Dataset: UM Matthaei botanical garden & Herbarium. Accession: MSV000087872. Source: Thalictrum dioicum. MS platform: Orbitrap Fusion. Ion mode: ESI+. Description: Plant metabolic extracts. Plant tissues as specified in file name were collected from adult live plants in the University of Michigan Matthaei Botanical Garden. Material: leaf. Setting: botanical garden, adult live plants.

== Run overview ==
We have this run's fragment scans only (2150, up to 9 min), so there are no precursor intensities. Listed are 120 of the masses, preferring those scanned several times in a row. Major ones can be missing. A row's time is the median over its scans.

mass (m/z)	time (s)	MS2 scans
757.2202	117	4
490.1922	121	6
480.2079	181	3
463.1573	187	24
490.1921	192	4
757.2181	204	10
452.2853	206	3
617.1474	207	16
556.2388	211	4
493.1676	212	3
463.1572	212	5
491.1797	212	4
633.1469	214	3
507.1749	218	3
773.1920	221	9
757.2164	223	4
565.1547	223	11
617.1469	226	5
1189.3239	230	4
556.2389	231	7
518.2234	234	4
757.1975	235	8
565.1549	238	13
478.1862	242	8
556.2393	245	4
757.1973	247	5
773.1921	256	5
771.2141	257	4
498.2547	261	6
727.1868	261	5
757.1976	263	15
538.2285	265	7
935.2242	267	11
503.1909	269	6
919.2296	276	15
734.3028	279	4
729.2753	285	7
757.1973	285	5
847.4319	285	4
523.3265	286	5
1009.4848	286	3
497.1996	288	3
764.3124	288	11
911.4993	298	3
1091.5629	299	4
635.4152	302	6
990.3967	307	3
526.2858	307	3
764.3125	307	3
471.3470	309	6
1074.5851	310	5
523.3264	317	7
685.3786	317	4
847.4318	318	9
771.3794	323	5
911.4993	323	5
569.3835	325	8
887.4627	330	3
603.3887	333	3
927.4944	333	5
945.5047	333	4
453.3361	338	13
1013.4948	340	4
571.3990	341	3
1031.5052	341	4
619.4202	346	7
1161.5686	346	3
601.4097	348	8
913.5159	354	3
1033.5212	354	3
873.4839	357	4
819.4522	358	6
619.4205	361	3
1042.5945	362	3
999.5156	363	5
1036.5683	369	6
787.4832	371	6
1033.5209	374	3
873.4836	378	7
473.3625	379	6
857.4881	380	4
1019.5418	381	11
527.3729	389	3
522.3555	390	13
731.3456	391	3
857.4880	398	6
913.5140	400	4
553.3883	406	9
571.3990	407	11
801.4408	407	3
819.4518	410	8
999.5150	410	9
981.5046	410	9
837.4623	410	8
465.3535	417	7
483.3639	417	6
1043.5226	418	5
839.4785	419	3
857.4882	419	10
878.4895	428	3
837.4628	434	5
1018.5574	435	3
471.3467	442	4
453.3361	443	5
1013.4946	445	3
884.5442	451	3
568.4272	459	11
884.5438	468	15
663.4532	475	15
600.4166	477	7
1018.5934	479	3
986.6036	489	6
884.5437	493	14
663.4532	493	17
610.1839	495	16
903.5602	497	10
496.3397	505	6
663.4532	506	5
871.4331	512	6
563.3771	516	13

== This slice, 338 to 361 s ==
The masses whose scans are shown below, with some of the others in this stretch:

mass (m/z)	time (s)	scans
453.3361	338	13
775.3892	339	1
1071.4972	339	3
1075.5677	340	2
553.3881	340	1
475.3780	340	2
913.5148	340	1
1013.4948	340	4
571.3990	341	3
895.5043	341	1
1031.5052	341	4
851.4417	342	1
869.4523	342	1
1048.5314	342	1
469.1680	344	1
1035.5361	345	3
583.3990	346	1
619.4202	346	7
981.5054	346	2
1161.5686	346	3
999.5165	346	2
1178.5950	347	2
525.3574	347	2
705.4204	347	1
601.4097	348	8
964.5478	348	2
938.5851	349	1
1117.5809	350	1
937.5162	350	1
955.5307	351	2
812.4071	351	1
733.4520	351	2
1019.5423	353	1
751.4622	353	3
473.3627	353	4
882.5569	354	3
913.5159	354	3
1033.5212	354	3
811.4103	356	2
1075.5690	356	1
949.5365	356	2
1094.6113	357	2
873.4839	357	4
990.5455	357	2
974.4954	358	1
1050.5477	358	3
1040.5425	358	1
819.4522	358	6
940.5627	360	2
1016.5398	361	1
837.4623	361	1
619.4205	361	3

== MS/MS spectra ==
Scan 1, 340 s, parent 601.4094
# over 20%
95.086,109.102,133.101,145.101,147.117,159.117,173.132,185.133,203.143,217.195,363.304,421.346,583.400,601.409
Composition C36H57O7+; not identified further.
Peak formulas, by exact mass:
- 95.086: C7H11+
- 109.102: C8H13+
- 185.133: C14H17+
- 203.143: C14H19O+
- 217.195: C16H25+
- 363.304: C27H39+
- 421.346: C30H45O+
- 583.400: C36H55O6+
- 601.409: C36H57O7+ precursor

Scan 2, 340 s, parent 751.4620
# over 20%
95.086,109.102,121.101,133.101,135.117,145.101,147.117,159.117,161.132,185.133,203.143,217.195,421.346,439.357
Composition C41H67O12+; not identified further.
Peak formulas, by exact mass:
- 95.086: C7H11+
- 109.102: C8H13+
- 185.133: C14H17+
- 203.143: C14H19O+
- 217.195: C16H25+
- 421.346: C30H45O+
- 439.357: C30H47O2+

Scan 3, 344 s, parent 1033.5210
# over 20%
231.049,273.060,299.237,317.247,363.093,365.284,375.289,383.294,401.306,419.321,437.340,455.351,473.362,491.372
C50H81O22+; most likely C50H80O22 as [M+H]+. No structure assigned.
Peak formulas, by exact mass:
- 231.049: C9H11O7+
- 273.060: C11H13O8+
- 299.237: C21H31O+
- 317.247: C21H33O2+
- 363.093: C14H19O11+
- 365.284: C26H37O+
- 375.289: C24H39O3+
- 383.294: C26H39O2+
- 401.306: C26H41O3+
- 437.340: C30H45O2+
- 455.351: C30H47O3+
- 473.362: C30H49O4+
- 491.372: C30H51O5+

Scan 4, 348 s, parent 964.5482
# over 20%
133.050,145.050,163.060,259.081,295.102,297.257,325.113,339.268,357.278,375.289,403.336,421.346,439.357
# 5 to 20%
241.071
C47H82NO19+; most likely C47H78O19 as [M+NH4]+. No structure assigned.
Peak formulas, by exact mass:
- 133.050: C5H9O4+
- 163.060: C6H11O5+
- 241.071: C11H13O6+
- 259.081: C11H15O7+
- 295.102: C11H19O9+
- 297.257: C22H33+
- 325.113: C12H21O10+
- 339.268: C24H35O+
- 357.278: C24H37O2+
- 375.289: C24H39O3+
- 403.336: C30H43+
- 421.346: C30H45O+
- 439.357: C30H47O2+

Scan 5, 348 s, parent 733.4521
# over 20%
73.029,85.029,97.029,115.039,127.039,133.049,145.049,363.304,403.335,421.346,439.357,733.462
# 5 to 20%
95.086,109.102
Composition C41H65O11+; not identified further.
Peak formulas, by exact mass:
- 73.029: C3H5O2+
- 85.029: C4H5O2+
- 95.086: C7H11+
- 97.029: C5H5O2+
- 109.102: C8H13+
- 115.039: C5H7O3+
- 133.049: C5H9O4+
- 363.304: C27H39+
- 403.335: C30H43+
- 421.346: C30H45O+
- 439.357: C30H47O2+

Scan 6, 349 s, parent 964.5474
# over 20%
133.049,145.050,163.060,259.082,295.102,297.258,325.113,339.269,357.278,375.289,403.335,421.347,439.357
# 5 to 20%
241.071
C47H82NO19+; most likely C47H78O19 as [M+NH4]+. No structure assigned.
Peak formulas, by exact mass:
- 133.049: C5H9O4+
- 163.060: C6H11O5+
- 241.071: C11H13O6+
- 259.082: C11H15O7+
- 295.102: C11H19O9+
- 297.258: C22H33+
- 325.113: C12H21O10+
- 339.269: C24H35O+
- 357.278: C24H37O2+
- 375.289: C24H39O3+
- 403.335: C30H43+
- 421.347: C30H45O+
- 439.357: C30H47O2+

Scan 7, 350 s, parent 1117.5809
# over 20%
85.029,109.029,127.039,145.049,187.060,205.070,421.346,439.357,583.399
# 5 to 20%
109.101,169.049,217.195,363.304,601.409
C55H89O23+; most likely C55H88O23 as [M+H]+. No structure assigned. Likely class: Prenol lipids.
Peak formulas, by exact mass:
- 85.029: C4H5O2+
- 109.029: C6H5O2+
- 109.101: C8H13+
- 169.049: C8H9O4+
- 187.060: C8H11O5+
- 205.070: C8H13O6+
- 217.195: C16H25+
- 363.304: C27H39+
- 421.346: C30H45O+
- 439.357: C30H47O2+

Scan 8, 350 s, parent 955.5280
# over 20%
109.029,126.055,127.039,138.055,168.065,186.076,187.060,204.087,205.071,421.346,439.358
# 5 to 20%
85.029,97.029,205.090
Low-mass fragments fit 168.065 C8H10NO3+, 138.055 C7H8NO2+, 126.055 C6H8NO2+, 109.029 C6H5O2+, 97.029 C5H5O2+, 85.029 C4H5O2+. No formula scored well. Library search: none.

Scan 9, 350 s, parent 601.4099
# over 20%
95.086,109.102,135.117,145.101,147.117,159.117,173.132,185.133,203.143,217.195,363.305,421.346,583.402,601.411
Composition C36H57O7+; not identified further.
Peak formulas, by exact mass:
- 95.086: C7H11+
- 109.102: C8H13+
- 185.133: C14H17+
- 203.143: C14H19O+
- 217.195: C16H25+
- 363.305: C27H39+
- 421.346: C30H45O+
- 583.402: C36H55O6+
- 601.411: C36H57O7+ precursor

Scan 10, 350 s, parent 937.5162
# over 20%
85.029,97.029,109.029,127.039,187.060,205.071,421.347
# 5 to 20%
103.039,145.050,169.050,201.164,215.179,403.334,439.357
Best ion formula, uncertain: C49H77O17+.
Peak formulas, by exact mass:
- 85.029: C4H5O2+
- 97.029: C5H5O2+
- 103.039: C4H7O3+
- 109.029: C6H5O2+
- 169.050: C8H9O4+
- 187.060: C8H11O5+
- 205.071: C8H13O6+
- 215.179: C16H23+
- 421.347: C30H45O+
- 439.357: C30H47O2+

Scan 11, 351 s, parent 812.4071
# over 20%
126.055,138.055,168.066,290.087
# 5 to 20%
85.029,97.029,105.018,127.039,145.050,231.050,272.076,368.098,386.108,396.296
Low-mass fragments fit 168.066 C8H10NO3+, 138.055 C7H8NO2+, 126.055 C6H8NO2+, 105.018 C3H5O4+, 97.029 C5H5O2+, 85.029 C4H5O2+. No formula scored well. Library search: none.

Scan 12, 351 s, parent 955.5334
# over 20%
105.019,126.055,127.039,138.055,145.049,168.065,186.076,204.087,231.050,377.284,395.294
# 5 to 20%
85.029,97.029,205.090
Low-mass fragments fit 138.055 C7H8NO2+, 126.055 C6H8NO2+, 105.019 C3H5O4+, 97.029 C5H5O2+, 85.029 C4H5O2+. No formula scored well. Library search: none.

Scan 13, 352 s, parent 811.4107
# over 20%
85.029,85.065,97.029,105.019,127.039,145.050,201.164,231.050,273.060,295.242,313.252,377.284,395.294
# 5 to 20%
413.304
C41H63O16+; most likely C41H62O16 as [M+H]+. No structure assigned.
Peak formulas, by exact mass:
- 85.029: C4H5O2+
- 85.065: C5H9O+
- 97.029: C5H5O2+
- 105.019: C3H5O4+
- 231.050: C9H11O7+
- 273.060: C11H13O8+
- 295.242: C22H31+
- 313.252: C22H33O+
- 377.284: C27H37O+
- 395.294: C27H39O2+
- 413.304: C27H41O3+

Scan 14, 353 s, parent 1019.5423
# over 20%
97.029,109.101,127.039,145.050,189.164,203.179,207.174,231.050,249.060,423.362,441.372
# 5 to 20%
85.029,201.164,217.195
Composition C50H83O21+; not identified further. Likely class: Steroids and steroid derivatives.
Peak formulas, by exact mass:
- 85.029: C4H5O2+
- 97.029: C5H5O2+
- 109.101: C8H13+
- 189.164: C14H21+
- 203.179: C15H23+
- 207.174: C14H23O+
- 217.195: C16H25+
- 231.050: C9H11O7+
- 249.060: C9H13O8+
- 423.362: C30H47O+
- 441.372: C30H49O2+

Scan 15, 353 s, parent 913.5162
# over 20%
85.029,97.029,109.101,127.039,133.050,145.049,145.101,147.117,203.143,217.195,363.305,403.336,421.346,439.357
Composition C47H77O17+; not identified further.
Peak formulas, by exact mass:
- 85.029: C4H5O2+
- 97.029: C5H5O2+
- 109.101: C8H13+
- 133.050: C5H9O4+
- 203.143: C14H19O+
- 217.195: C16H25+
- 363.305: C27H39+
- 403.336: C30H43+
- 421.346: C30H45O+
- 439.357: C30H47O2+

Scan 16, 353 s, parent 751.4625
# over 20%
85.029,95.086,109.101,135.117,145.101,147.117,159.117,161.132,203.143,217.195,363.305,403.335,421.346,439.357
Composition C41H67O12+; not identified further.
Peak formulas, by exact mass:
- 85.029: C4H5O2+
- 95.086: C7H11+
- 109.101: C8H13+
- 203.143: C14H19O+
- 217.195: C16H25+
- 363.305: C27H39+
- 403.335: C30H43+
- 421.346: C30H45O+
- 439.357: C30H47O2+

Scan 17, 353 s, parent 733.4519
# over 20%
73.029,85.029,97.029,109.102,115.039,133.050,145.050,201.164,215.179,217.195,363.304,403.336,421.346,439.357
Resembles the [M+H]+ spectrum of Cauloside C (CC1(C)CCC2(C(=O)O)CCC3(C)C(=CCC4C5(C)CCC(OC6OCC(O)C(O)C6OC6OC(CO)C(O)C(O)C6O)C(C)(CO)C5CCC43C)C2C1, m/z 767.4576); the precursor differs by -H2O2. 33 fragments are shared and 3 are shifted. Likely C41H64O11, observed as [M+H]+. Treat the relationship as a lead only.
Peak formulas, by exact mass:
- 73.029: C3H5O2+
- 85.029: C4H5O2+
- 97.029: C5H5O2+
- 109.102: C8H13+
- 115.039: C5H7O3+
- 133.050: C5H9O4+
- 215.179: C16H23+
- 363.304: C27H39+
- 403.336: C30H43+
- 421.346: C30H45O+

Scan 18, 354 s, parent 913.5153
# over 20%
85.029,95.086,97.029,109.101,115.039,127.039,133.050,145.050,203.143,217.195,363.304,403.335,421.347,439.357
Composition C47H77O17+; not identified further.
Peak formulas, by exact mass:
- 85.029: C4H5O2+
- 95.086: C7H11+
- 97.029: C5H5O2+
- 109.101: C8H13+
- 115.039: C5H7O3+
- 133.050: C5H9O4+
- 203.143: C14H19O+
- 217.195: C16H25+
- 363.304: C27H39+
- 403.335: C30H43+
- 421.347: C30H45O+
- 439.357: C30H47O2+

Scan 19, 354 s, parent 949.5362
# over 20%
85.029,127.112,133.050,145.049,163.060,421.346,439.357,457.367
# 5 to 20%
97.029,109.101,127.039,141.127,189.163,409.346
Tentatively CC(CCC(O)C(C)(C)O)C1C(O)CC2(C)C3CC(OC4OC(CO)C(O)C(O)C4O)C4C(C)(C)C(OC5OCC(O)C(O)C5OC5OC(CO)C(O)C(O)C5O)CCC45CC35CCC12C or a related isomer (C47H80O19, [M+H]+). Likely class: Steroids and steroid derivatives.
Peak formulas, by exact mass:
- 85.029: C4H5O2+
- 97.029: C5H5O2+
- 109.101: C8H13+
- 127.112: C8H15O+
- 133.050: C5H9O4+
- 141.127: C9H17O+
- 163.060: C6H11O5+
- 189.163: C14H21+
- 409.346: C29H45O+
- 421.346: C30H45O+
- 439.357: C30H47O2+
- 457.367: C30H49O3+

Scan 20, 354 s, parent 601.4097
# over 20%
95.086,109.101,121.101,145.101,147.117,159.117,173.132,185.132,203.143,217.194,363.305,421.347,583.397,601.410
Composition C36H57O7+; not identified further.
Peak formulas, by exact mass:
- 95.086: C7H11+
- 109.101: C8H13+
- 185.132: C14H17+
- 203.143: C14H19O+
- 217.194: C16H25+
- 363.305: C27H39+
- 421.347: C30H45O+
- 601.410: C36H57O7+ precursor

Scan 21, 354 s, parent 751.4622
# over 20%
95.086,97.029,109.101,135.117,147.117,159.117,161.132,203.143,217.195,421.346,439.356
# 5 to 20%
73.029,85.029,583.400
Level 3: related to the [M+H]+ ion of Cauloside C, CC1(C)CCC2(C(=O)O)CCC3(C)C(=CCC4C5(C)CCC(OC6OCC(O)C(O)C6OC6OC(CO)C(O)C(O)C6O)C(C)(CO)C5CCC43C)C2C1, with -O (-15.9949 Da). 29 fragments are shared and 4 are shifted. So [M+H]+ of C41H66O12. The formula is firmer than the structure.
Peak formulas, by exact mass:
- 73.029: C3H5O2+
- 85.029: C4H5O2+
- 95.086: C7H11+
- 97.029: C5H5O2+
- 109.101: C8H13+
- 421.346: C30H45O+
- 439.356: C30H47O2+

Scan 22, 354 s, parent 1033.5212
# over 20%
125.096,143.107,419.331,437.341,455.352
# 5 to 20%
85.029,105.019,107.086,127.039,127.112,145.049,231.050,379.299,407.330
Composition C50H81O22+; not identified further. Likely class: Steroids and steroid derivatives.
Peak formulas, by exact mass:
- 85.029: C4H5O2+
- 105.019: C3H5O4+
- 107.086: C8H11+
- 125.096: C8H13O+
- 127.112: C8H15O+
- 143.107: C8H15O2+
- 231.050: C9H11O7+
- 379.299: C27H39O+
- 407.330: C29H43O+
- 419.331: C30H43O+
- 437.341: C30H45O2+
- 455.352: C30H47O3+

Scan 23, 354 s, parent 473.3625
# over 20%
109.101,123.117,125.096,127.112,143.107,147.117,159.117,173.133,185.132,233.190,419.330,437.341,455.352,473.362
Composition C30H49O4+; not identified further.
Peak formulas, by exact mass:
- 109.101: C8H13+
- 123.117: C9H15+
- 125.096: C8H13O+
- 127.112: C8H15O+
- 143.107: C8H15O2+
- 185.132: C14H17+
- 233.190: C16H25O+
- 419.330: C30H43O+
- 437.341: C30H45O2+
- 455.352: C30H47O3+
- 473.362: C30H49O4+ precursor

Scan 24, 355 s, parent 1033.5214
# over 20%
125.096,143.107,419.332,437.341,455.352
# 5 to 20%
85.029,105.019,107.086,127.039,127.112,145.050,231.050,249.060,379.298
C50H81O22+; most likely C50H80O22 as [M+H]+. No structure assigned. Likely class: Steroids and steroid derivatives.
Peak formulas, by exact mass:
- 85.029: C4H5O2+
- 105.019: C3H5O4+
- 107.086: C8H11+
- 125.096: C8H13O+
- 127.112: C8H15O+
- 143.107: C8H15O2+
- 231.050: C9H11O7+
- 249.060: C9H13O8+
- 379.298: C27H39O+
- 419.332: C30H43O+
- 437.341: C30H45O2+
- 455.352: C30H47O3+

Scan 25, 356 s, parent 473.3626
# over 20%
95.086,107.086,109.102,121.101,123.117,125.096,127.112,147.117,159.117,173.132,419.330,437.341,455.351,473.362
Composition C30H49O4+; not identified further.
Peak formulas, by exact mass:
- 95.086: C7H11+
- 107.086: C8H11+
- 109.102: C8H13+
- 123.117: C9H15+
- 125.096: C8H13O+
- 127.112: C8H15O+
- 419.330: C30H43O+
- 437.341: C30H45O2+
- 455.351: C30H47O3+
- 473.362: C30H49O4+ precursor

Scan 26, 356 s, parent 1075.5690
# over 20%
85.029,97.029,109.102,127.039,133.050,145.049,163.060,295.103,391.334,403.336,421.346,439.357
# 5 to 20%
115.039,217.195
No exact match. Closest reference: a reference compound, CC1(C)CCC2(COC3OC(CO)C(O)C(O)C3O)C(O)CC3(C)C(=CCC4C5(C)CCC(OC6OC(COC7OC(COC8OCC(O)C(O)C8O)C(O)C(O)C7O)C(O)C(O)C6O)C(C)(C)C5CCC43C)C2C1 ([M+H]+ 1077.5840), shifted by -2.0157 (-H2). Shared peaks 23, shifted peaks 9. Likely C53H86O22, observed as [M+H]+. Treat the relationship as a lead only.
Peak formulas, by exact mass:
- 85.029: C4H5O2+
- 97.029: C5H5O2+
- 109.102: C8H13+
- 115.039: C5H7O3+
- 133.050: C5H9O4+
- 163.060: C6H11O5+
- 217.195: C16H25+
- 295.103: C11H19O9+
- 403.336: C30H43+
- 421.346: C30H45O+
- 439.357: C30H47O2+

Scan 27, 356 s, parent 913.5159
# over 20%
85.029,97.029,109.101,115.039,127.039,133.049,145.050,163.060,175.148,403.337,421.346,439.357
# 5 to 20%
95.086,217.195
Composition C47H77O17+; not identified further.
Peak formulas, by exact mass:
- 85.029: C4H5O2+
- 95.086: C7H11+
- 97.029: C5H5O2+
- 109.101: C8H13+
- 115.039: C5H7O3+
- 133.049: C5H9O4+
- 163.060: C6H11O5+
- 217.195: C16H25+
- 403.337: C30H43+
- 421.346: C30H45O+
- 439.357: C30H47O2+

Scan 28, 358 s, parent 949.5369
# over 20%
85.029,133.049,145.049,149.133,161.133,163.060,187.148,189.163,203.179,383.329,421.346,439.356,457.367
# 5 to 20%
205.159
C47H81O19+; most likely C47H80O19 as [M+H]+. No structure assigned. Likely class: Steroids and steroid derivatives.
Peak formulas, by exact mass:
- 85.029: C4H5O2+
- 133.049: C5H9O4+
- 149.133: C11H17+
- 163.060: C6H11O5+
- 189.163: C14H21+
- 203.179: C15H23+
- 205.159: C14H21O+
- 421.346: C30H45O+
- 439.356: C30H47O2+
- 457.367: C30H49O3+

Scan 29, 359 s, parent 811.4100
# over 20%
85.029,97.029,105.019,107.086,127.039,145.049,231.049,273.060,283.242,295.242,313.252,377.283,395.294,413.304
C41H63O16+; most likely C41H62O16 as [M+H]+. No structure assigned.
Peak formulas, by exact mass:
- 85.029: C4H5O2+
- 97.029: C5H5O2+
- 105.019: C3H5O4+
- 107.086: C8H11+
- 231.049: C9H11O7+
- 273.060: C11H13O8+
- 283.242: C21H31+
- 295.242: C22H31+
- 313.252: C22H33O+
- 377.283: C27H37O+
- 395.294: C27H39O2+
- 413.304: C27H41O3+

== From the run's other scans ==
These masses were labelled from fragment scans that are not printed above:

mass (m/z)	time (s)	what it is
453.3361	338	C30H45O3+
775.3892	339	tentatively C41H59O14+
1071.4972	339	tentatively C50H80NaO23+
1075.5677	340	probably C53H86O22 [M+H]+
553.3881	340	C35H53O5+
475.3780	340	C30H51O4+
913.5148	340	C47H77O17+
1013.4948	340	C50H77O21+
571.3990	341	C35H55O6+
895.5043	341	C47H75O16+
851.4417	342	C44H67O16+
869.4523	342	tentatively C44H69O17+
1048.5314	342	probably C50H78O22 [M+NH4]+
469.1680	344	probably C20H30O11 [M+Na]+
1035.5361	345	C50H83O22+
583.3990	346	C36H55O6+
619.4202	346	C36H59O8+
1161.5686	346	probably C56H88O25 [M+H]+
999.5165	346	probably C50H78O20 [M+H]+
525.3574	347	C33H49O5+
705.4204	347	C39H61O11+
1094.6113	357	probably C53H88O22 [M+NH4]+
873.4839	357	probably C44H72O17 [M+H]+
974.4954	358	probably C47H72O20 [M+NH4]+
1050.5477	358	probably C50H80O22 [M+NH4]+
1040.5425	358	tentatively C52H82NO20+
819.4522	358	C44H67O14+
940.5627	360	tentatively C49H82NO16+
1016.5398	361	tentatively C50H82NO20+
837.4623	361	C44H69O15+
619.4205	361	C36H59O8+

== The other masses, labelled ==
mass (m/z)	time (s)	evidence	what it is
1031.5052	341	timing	probably [M+H]+ of the molecule that gives 1048.5314 (C50H78O22)
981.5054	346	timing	probably [M+H-H2O]+ of the molecule that gives 999.5165 (C50H78O20)
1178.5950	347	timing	probably [M+NH4]+ of the molecule that gives 1161.5686 (C56H88O25)
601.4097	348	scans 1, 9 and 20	C36H57O7+
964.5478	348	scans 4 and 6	probably C47H78O19 [M+NH4]+
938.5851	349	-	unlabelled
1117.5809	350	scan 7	probably C55H88O23 [M+H]+
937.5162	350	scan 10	tentatively C49H77O17+
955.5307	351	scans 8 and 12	unlabelled
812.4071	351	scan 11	unlabelled
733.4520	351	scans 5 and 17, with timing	probably [M+H-H2O]+ of the molecule that gives 751.4622 (C41H66O12)
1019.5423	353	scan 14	C50H83O21+
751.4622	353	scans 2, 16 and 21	probably C41H66O12 [M+H]+
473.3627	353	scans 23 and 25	C30H49O4+
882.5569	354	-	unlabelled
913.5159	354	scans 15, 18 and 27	C47H77O17+
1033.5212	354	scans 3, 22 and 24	probably C50H80O22 [M+H]+
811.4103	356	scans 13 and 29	probably C41H62O16 [M+H]+
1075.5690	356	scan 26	probably C53H86O22 [M+H]+
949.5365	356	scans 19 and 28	tentatively CC(CCC(O)C(C)(C)O)C1C(O)CC2(C)C3CC(OC4OC(CO)C(O)C(O)C4O)C4C(C)(C)C(OC5OCC(O)C(O)C5OC5OC(CO)C(O)C(O)C5O)CCC45CC35CCC12C or an isomer, C47H80O19 [M+H]+
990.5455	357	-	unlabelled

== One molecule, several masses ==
- At 342 s, 2 masses probably come from one molecule, C50H78O22: 1048.5314 [M+NH4]+ and 1031.5052 [M+H]+.
- At 346 s, 2 masses probably come from one molecule, C56H88O25: 1161.5686 [M+H]+ and 1178.5950 [M+NH4]+.
- At 346 s, 2 masses probably come from one molecule, C50H78O20: 999.5165 [M+H]+ and 981.5054 [M+H-H2O]+.
- At 353 s, 2 masses probably come from one molecule, C41H66O12: 751.4622 [M+H]+ and 733.4520 [M+H-H2O]+.